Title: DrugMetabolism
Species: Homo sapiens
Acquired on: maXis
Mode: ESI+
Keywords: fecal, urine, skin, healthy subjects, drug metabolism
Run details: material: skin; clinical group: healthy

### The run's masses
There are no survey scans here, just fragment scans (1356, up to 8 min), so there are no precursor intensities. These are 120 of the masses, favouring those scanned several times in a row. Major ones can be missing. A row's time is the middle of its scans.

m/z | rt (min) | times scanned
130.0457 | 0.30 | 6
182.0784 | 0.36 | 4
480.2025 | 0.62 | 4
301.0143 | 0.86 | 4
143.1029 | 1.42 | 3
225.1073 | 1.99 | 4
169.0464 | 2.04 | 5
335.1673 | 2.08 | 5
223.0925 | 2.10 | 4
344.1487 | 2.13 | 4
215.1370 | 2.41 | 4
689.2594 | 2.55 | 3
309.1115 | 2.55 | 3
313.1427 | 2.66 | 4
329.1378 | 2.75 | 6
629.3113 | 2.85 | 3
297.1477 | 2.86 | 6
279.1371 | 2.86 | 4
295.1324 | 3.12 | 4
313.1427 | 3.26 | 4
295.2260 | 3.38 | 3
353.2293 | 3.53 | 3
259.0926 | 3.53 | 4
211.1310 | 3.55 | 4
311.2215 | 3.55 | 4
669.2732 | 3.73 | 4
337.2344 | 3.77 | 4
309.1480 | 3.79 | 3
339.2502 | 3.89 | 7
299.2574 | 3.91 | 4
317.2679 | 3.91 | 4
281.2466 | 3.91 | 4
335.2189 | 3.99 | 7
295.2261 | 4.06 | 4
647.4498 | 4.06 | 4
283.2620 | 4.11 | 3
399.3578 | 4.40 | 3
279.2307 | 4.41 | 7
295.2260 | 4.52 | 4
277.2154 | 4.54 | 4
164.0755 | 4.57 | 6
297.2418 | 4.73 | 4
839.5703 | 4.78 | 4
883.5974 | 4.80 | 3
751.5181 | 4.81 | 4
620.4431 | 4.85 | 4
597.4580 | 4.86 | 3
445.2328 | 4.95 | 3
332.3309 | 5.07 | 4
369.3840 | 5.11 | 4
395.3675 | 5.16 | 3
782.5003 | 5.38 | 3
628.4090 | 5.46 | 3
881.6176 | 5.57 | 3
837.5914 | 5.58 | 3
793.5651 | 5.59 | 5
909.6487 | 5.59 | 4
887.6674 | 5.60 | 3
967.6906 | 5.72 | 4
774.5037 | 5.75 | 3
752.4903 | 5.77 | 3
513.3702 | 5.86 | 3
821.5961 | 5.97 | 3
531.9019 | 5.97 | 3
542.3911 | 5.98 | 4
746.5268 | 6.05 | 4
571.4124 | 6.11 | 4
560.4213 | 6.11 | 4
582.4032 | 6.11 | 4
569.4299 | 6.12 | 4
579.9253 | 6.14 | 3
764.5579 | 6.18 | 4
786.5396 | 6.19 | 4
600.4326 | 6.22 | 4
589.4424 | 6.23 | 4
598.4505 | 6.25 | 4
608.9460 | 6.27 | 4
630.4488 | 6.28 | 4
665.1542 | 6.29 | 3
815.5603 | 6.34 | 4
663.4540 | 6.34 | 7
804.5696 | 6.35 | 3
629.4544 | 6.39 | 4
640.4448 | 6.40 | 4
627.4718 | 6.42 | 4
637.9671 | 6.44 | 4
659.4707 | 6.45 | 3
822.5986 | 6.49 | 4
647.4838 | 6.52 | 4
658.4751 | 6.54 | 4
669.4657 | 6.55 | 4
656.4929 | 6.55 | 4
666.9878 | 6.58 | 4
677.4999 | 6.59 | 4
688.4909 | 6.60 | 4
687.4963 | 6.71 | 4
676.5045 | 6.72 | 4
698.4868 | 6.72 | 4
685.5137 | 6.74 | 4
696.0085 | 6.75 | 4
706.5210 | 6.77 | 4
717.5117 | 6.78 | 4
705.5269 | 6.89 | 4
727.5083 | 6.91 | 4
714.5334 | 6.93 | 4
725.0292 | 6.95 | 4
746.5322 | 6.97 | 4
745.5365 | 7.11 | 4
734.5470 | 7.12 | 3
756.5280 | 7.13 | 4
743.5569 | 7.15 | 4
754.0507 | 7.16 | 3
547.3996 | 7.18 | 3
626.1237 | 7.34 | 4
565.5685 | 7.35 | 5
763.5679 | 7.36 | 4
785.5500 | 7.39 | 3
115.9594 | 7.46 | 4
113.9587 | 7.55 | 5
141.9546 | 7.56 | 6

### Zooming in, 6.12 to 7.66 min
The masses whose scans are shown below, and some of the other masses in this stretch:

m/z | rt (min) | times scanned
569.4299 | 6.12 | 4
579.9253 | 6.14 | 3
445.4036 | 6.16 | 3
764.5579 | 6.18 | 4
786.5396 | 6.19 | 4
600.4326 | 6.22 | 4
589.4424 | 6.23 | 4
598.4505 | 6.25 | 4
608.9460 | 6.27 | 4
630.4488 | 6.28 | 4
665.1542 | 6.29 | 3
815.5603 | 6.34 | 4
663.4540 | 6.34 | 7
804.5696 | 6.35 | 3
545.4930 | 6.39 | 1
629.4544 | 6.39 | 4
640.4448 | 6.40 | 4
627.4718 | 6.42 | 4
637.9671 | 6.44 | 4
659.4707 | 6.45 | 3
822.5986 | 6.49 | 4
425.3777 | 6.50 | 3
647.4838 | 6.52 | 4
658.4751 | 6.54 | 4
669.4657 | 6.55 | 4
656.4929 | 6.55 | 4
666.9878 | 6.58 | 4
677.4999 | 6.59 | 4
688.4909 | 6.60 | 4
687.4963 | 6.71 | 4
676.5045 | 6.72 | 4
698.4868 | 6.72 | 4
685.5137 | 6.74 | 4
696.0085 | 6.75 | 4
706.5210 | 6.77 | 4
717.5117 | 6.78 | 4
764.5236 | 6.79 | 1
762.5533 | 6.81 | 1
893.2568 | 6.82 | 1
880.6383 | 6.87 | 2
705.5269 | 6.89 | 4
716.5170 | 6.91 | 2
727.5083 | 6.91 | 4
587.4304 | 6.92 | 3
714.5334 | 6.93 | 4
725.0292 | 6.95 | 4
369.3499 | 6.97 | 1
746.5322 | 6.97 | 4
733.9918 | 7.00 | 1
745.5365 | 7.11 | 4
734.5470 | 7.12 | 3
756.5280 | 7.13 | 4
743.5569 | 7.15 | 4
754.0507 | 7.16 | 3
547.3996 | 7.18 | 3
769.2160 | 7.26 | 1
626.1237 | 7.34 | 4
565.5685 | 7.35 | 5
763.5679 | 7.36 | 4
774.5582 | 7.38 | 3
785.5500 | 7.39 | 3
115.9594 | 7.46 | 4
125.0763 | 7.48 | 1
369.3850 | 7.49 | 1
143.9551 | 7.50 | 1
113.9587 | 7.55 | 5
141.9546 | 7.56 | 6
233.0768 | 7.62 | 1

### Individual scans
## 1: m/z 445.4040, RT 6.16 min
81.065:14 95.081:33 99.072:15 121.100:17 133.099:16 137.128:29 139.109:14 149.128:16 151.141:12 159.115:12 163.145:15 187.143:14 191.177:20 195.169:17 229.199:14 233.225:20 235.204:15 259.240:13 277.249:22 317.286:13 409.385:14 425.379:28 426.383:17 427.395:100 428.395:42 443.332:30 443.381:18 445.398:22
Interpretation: Composition C30H53O2+; not identified further. (p = 0.91).
Possible structures for C30H52O2 [M+H]+ (probability):
- 0.11 Dammarenediol II, CC(C)=CCCC(C)(O)C1CCC2(C)C1CCC1C3(C)CCC(O)C(C)(C)C3CCC12C
- 0.04 arabidiol, CC(C)=CCCC(C)=CCCC(C)(O)C1CCC2C1(C)CCC1C(C)(C)C(O)CCC12C
- 0.85 not listed
Peaks:
- 121.100 = C9H13+
- 133.099 = C10H13+
- 159.115 = C12H15+
- 191.177 = C14H23+
- 233.225 = C17H29+
- 235.204 = C16H27O+
- 259.240 = C19H31+
- 277.249 = C19H33O+
- 317.286 = C22H37O+
- 409.385 = C30H49+ (loss of 2 H2O)
- 427.395 = C30H51O+ (loss of H2O)
- 445.398 = precursor

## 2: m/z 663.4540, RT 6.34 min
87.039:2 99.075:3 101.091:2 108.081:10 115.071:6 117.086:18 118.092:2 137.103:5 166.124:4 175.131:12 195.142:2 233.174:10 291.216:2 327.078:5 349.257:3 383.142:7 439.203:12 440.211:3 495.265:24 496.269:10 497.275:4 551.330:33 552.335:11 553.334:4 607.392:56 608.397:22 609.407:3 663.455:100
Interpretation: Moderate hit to Tris(2,4-di-tert-butylphenyl)phosphate, CC(C)(C)c1ccc(OP(=O)(Oc2ccc(C(C)(C)C)cc2C(C)(C)C)Oc2ccc(C(C)(C)C)cc2C(C)(C)C)c(C(C)(C)C)c1; C42H63O4P as [M+H]+. The formula is firmer than the structure. Belongs to Organic phosphoric acids and derivatives.
Peaks:
- 383.142 = C22H24O4P+
- 439.203 = C26H32O4P+
- 495.265 = C30H40O4P+
- 551.330 = C34H48O4P+
- 607.392 = C38H56O4P+ (loss of C4H8)
- 663.455 = precursor

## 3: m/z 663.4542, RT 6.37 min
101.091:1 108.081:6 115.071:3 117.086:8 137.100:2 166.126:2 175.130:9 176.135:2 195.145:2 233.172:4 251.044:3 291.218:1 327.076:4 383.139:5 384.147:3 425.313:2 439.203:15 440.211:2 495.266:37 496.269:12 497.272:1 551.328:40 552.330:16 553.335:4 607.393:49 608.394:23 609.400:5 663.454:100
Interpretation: [M+H]+, C42H63O4P, CC(C)(C)c1ccc(OP(=O)(Oc2ccc(C(C)(C)C)cc2C(C)(C)C)Oc2ccc(C(C)(C)C)cc2C(C)(C)C)c(C(C)(C)C)c1, Tris(2,4-di-tert-butylphenyl)phosphate [level 2]. Belongs to Organic acids and derivatives > Organic phosphoric acids and derivatives.
Peaks:
- 383.139 = C22H24O4P+
- 439.203 = C26H32O4P+
- 495.266 = C30H40O4P+
- 551.328 = C34H48O4P+
- 607.393 = C38H56O4P+ (loss of C4H8)
- 663.454 = precursor

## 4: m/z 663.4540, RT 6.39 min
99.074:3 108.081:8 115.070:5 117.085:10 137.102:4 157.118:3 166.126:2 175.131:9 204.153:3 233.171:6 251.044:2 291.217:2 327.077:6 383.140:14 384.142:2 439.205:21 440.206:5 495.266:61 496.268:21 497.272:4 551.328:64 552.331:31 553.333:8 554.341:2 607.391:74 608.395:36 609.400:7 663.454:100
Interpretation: [M+H]+, C42H63O4P, CC(C)(C)c1ccc(OP(=O)(Oc2ccc(C(C)(C)C)cc2C(C)(C)C)Oc2ccc(C(C)(C)C)cc2C(C)(C)C)c(C(C)(C)C)c1, Tris(2,4-di-tert-butylphenyl)phosphate [level 2]. Compound class: Organic acids and derivatives / Organic phosphoric acids and derivatives.
Peaks:
- 383.140 = C22H24O4P+
- 439.205 = C26H32O4P+
- 495.266 = C30H40O4P+
- 551.328 = C34H48O4P+
- 607.391 = C38H56O4P+ (loss of C4H8)
- 663.454 = precursor

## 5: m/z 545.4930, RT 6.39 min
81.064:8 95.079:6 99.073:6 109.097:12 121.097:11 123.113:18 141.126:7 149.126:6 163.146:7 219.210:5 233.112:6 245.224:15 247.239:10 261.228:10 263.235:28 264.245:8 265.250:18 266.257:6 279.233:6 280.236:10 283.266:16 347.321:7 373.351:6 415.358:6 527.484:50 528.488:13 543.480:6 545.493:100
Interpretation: Best ion formula, uncertain: C36H65O3+. (p = 0.75).
Peaks:
- 141.126 = C9H17O+
- 163.146 = C12H19+
- 219.210 = C16H27+
- 245.224 = C18H29+
- 247.239 = C18H31+
- 263.235 = C18H31O+
- 265.250 = C18H33O+
- 279.233 = C18H31O2+
- 415.358 = C28H47O2+
- 527.484 = C36H63O2+ (loss of H2O)
- 545.493 = precursor

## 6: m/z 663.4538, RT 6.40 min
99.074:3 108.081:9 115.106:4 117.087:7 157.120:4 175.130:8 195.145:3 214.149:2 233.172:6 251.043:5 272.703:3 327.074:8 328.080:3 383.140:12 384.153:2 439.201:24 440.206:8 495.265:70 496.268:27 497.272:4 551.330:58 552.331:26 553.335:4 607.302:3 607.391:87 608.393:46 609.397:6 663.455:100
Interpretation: [M+H]+ of Tris(2,4-di-tert-butylphenyl)phosphate (C42H63O4P); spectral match. CC(C)(C)c1ccc(OP(=O)(Oc2ccc(C(C)(C)C)cc2C(C)(C)C)Oc2ccc(C(C)(C)C)cc2C(C)(C)C)c(C(C)(C)C)c1. (Organic acids and derivatives > Organic phosphoric acids and derivatives).
Peaks:
- 327.074 = C18H16O4P+
- 383.140 = C22H24O4P+
- 439.201 = C26H32O4P+
- 495.265 = C30H40O4P+
- 551.330 = C34H48O4P+
- 607.391 = C38H56O4P+ (loss of C4H8)
- 663.455 = precursor

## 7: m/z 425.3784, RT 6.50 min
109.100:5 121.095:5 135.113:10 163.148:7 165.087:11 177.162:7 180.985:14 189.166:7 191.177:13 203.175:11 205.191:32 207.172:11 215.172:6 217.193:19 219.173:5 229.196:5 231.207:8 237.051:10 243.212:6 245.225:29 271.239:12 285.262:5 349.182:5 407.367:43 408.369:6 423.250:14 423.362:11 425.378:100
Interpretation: Composition C30H49O+; not identified further. (p = 0.99). Likely class: Prenol lipids.
Peaks:
- 109.100 = C8H13+
- 163.148 = C12H19+
- 177.162 = C13H21+
- 191.177 = C14H23+
- 207.172 = C14H23O+
- 217.193 = C16H25+
- 219.173 = C15H23O+
- 229.196 = C17H25+
- 243.212 = C18H27+
- 245.225 = C18H29+
- 271.239 = C20H31+
- 407.367 = C30H47+ (loss of H2O)
- 425.378 = precursor

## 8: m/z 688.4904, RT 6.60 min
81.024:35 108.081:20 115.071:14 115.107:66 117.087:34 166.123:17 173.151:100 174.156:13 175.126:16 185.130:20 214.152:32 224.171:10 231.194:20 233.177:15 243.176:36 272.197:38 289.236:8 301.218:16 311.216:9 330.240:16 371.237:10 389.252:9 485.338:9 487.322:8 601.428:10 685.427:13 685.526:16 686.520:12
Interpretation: Small ions: 166.123 C10H16NO+, 108.081 C7H10N+.

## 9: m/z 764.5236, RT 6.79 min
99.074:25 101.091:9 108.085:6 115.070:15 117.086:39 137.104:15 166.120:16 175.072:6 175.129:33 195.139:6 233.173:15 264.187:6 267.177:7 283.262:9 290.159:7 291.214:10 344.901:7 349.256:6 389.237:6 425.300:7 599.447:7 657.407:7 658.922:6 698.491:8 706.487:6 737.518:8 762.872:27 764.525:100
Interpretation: Best ion formula, uncertain: C43H75NO8P+. This scan alone may not settle the call.

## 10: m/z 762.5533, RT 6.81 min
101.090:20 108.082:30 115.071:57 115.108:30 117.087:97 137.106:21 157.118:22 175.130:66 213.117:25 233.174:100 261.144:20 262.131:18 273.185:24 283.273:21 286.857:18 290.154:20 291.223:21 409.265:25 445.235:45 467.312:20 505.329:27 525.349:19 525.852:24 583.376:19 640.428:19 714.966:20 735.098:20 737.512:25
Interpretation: Best ion formula, uncertain: C41H79NO9P+. The selected precursor is its M+2 isotope peak.

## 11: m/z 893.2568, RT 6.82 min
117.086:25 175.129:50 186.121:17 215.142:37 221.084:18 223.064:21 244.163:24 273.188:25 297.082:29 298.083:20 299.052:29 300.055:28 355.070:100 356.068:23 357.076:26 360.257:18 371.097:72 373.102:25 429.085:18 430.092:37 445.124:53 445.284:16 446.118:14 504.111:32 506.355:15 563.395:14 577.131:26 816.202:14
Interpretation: Reads as siloxane background ion. This scan alone may not settle the call. (p = 0.93)

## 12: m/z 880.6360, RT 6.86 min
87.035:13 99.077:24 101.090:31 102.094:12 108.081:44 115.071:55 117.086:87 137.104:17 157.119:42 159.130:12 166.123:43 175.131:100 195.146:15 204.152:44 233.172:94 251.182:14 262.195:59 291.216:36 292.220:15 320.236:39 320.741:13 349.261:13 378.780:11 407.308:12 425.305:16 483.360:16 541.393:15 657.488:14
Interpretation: Small ions: 166.123 C10H16NO+, 108.081 C7H10N+.

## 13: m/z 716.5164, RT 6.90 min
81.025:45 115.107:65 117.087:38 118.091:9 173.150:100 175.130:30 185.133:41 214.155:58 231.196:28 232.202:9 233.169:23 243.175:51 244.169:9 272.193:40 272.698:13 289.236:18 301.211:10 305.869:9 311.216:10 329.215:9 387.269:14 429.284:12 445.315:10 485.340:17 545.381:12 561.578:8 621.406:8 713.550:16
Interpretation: Best ion formula, uncertain: C35H74NO13+. The call may need more than this one scan. Some main peaks are unassigned, so the spectrum may be mixed.

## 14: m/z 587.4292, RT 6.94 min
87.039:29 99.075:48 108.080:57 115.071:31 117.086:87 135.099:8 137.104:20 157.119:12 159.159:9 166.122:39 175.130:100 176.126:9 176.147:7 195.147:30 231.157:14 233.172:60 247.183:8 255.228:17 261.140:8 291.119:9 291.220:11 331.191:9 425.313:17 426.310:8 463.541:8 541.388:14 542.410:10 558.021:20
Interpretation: Precursor loses CH3NO to 542.410, C2H6O to 541.388. Small ions: 159.159 C7H19N4+.

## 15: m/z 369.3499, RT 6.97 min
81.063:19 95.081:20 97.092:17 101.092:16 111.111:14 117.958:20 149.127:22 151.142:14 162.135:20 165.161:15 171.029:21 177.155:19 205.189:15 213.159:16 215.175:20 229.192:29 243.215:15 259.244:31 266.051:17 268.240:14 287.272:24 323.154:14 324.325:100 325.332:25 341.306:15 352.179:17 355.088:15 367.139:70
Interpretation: Composition C27H45+; not identified further. This scan alone may not settle the call.

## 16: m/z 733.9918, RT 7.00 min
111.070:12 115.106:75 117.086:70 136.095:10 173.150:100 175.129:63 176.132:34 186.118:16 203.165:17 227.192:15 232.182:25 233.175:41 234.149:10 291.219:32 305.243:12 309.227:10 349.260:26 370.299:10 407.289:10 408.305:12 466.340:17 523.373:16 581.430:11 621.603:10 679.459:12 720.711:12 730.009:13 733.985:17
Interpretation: Small ions: 136.095 C5H14NO3+.

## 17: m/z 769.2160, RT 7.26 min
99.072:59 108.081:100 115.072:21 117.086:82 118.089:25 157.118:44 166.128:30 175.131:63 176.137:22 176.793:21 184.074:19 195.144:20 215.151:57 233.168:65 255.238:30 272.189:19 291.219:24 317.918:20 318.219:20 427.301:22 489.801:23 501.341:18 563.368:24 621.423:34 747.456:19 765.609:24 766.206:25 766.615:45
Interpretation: Small ions: 108.081 C7H10N+.

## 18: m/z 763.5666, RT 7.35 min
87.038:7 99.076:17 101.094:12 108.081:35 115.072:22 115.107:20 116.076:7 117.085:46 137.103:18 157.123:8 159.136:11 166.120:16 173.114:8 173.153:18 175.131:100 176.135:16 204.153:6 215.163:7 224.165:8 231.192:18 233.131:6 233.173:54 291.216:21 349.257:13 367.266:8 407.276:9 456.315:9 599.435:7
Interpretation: Small ions: 157.123 C9H17O2+, 108.081 C7H10N+.

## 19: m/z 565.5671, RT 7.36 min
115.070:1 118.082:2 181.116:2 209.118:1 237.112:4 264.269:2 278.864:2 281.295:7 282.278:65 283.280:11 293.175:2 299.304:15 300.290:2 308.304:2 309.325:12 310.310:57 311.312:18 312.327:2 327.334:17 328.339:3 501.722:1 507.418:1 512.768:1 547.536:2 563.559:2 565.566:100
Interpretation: [M+H]+ of C36H72N2O2; probably N-[2-(hexadecanoylamino)ethyl]octadecanamide, CCCCCCCCCCCCCCCCCC(=O)NCCNC(=O)CCCCCCCCCCCCCCC or a near isomer. (p = 0.72).
Peaks:
- 281.295 = C18H37N2+
- 282.278 = C18H36NO+
- 299.304 = C18H39N2O+
- 309.325 = C20H41N2+
- 310.310 = C20H40NO+
- 327.334 = C20H43N2O+

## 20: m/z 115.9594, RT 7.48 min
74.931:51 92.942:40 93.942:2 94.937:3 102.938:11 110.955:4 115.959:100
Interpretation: Reads as inorganic or metal-containing ion. (p = 0.80)

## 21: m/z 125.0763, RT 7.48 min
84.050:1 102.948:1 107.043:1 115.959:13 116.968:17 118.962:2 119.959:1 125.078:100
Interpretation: Reads as inorganic or metal-containing ion. (p = 0.80)

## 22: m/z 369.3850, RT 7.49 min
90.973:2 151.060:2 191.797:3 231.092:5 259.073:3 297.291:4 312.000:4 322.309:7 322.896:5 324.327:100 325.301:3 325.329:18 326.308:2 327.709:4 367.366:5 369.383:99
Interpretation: [M+H]+ of C23H48N2O; probably Stearamidopropyl dimethylamine, CCCCCCCCCCCCCCCCCC(=O)NCCCN(C)C or a near isomer. (p = 0.76). Likely class: Fatty Acyls. This scan alone may not settle the call.
Peaks:
- 297.291 = C18H37N2O+ (loss of C5H12)
- 324.327 = C21H42NO+ (loss of C2H7N)
- 369.383 = precursor

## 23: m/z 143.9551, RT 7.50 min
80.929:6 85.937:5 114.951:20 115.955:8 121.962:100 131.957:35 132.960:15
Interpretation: Reads as inorganic or metal-containing ion. This scan alone may not settle the call. (p = 0.77)

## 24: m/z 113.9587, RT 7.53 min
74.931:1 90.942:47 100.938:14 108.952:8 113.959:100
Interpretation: Reads as inorganic or metal-containing ion. This scan alone may not settle the call. (p = 0.72)

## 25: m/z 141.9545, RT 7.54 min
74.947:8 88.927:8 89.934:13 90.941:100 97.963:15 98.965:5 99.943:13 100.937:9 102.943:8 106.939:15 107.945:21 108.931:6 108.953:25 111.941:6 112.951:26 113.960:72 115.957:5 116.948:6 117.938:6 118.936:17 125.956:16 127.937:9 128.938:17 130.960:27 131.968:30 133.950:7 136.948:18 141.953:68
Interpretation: Reads as inorganic or metal-containing ion. (p = 0.80)

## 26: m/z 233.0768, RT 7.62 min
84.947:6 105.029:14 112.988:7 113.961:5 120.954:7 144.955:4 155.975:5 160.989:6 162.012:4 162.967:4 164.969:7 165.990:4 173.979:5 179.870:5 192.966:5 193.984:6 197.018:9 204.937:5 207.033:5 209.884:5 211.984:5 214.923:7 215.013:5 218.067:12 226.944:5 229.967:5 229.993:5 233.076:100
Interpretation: Not annotated.

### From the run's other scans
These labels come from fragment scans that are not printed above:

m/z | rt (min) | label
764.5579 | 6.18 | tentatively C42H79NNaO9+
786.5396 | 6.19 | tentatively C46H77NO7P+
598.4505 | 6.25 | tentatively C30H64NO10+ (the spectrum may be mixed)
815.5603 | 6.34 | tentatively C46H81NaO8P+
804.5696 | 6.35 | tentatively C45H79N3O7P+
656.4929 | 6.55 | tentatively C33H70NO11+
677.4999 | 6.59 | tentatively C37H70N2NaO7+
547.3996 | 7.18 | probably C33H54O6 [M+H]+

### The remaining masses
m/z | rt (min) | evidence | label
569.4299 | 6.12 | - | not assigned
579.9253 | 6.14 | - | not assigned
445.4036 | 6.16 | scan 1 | C30H53O2+
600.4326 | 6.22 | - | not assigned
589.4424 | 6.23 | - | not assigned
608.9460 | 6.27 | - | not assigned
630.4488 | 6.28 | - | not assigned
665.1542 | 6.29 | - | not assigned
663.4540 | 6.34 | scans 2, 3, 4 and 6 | putatively Tris(2,4-di-tert-butylphenyl)phosphate, C42H63O4P [M+H]+, usually a lab contaminant
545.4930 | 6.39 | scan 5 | tentatively C36H65O3+
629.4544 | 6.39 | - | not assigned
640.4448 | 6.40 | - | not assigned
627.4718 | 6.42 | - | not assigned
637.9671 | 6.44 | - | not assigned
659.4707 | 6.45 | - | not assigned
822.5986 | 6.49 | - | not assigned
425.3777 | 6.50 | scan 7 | C30H49O+
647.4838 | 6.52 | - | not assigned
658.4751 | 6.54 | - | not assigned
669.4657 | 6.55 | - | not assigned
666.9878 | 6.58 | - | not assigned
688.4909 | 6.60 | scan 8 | not assigned
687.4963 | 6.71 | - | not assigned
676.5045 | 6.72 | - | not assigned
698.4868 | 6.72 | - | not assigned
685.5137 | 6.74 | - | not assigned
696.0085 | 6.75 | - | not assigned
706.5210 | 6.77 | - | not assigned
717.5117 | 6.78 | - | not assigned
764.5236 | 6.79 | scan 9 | tentatively C43H75NO8P+
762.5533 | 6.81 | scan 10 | perhaps an isotope peak of C41H79NO9P+
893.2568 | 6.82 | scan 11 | probably a siloxane background ion
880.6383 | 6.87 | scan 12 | not assigned
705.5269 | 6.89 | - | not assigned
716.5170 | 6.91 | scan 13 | tentatively C35H74NO13+ (the spectrum may be mixed)
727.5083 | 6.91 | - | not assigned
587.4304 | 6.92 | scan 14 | not assigned
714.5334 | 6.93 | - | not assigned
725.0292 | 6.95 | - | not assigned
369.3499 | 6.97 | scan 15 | probably C27H45+
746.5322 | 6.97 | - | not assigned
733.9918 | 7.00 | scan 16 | not assigned
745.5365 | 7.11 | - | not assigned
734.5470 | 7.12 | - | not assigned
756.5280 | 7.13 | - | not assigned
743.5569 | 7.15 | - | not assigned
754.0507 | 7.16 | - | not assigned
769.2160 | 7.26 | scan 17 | not assigned
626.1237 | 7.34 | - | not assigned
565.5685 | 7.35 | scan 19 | likely N-[2-(hexadecanoylamino)ethyl]octadecanamide or an isomer, C36H72N2O2 [M+H]+, usually a lab contaminant
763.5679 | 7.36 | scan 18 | not assigned
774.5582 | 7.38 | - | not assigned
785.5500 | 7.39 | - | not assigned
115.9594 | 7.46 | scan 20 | probably an inorganic or metal-containing ion
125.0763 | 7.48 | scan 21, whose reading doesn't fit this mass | not assigned
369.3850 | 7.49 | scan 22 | likely Stearamidopropyl dimethylamine or an isomer, C23H48N2O [M+H]+, usually a lab contaminant
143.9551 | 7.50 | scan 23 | probably an inorganic or metal-containing ion
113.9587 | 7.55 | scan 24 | probably an inorganic or metal-containing ion
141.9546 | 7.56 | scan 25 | probably an inorganic or metal-containing ion
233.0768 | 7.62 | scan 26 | not assigned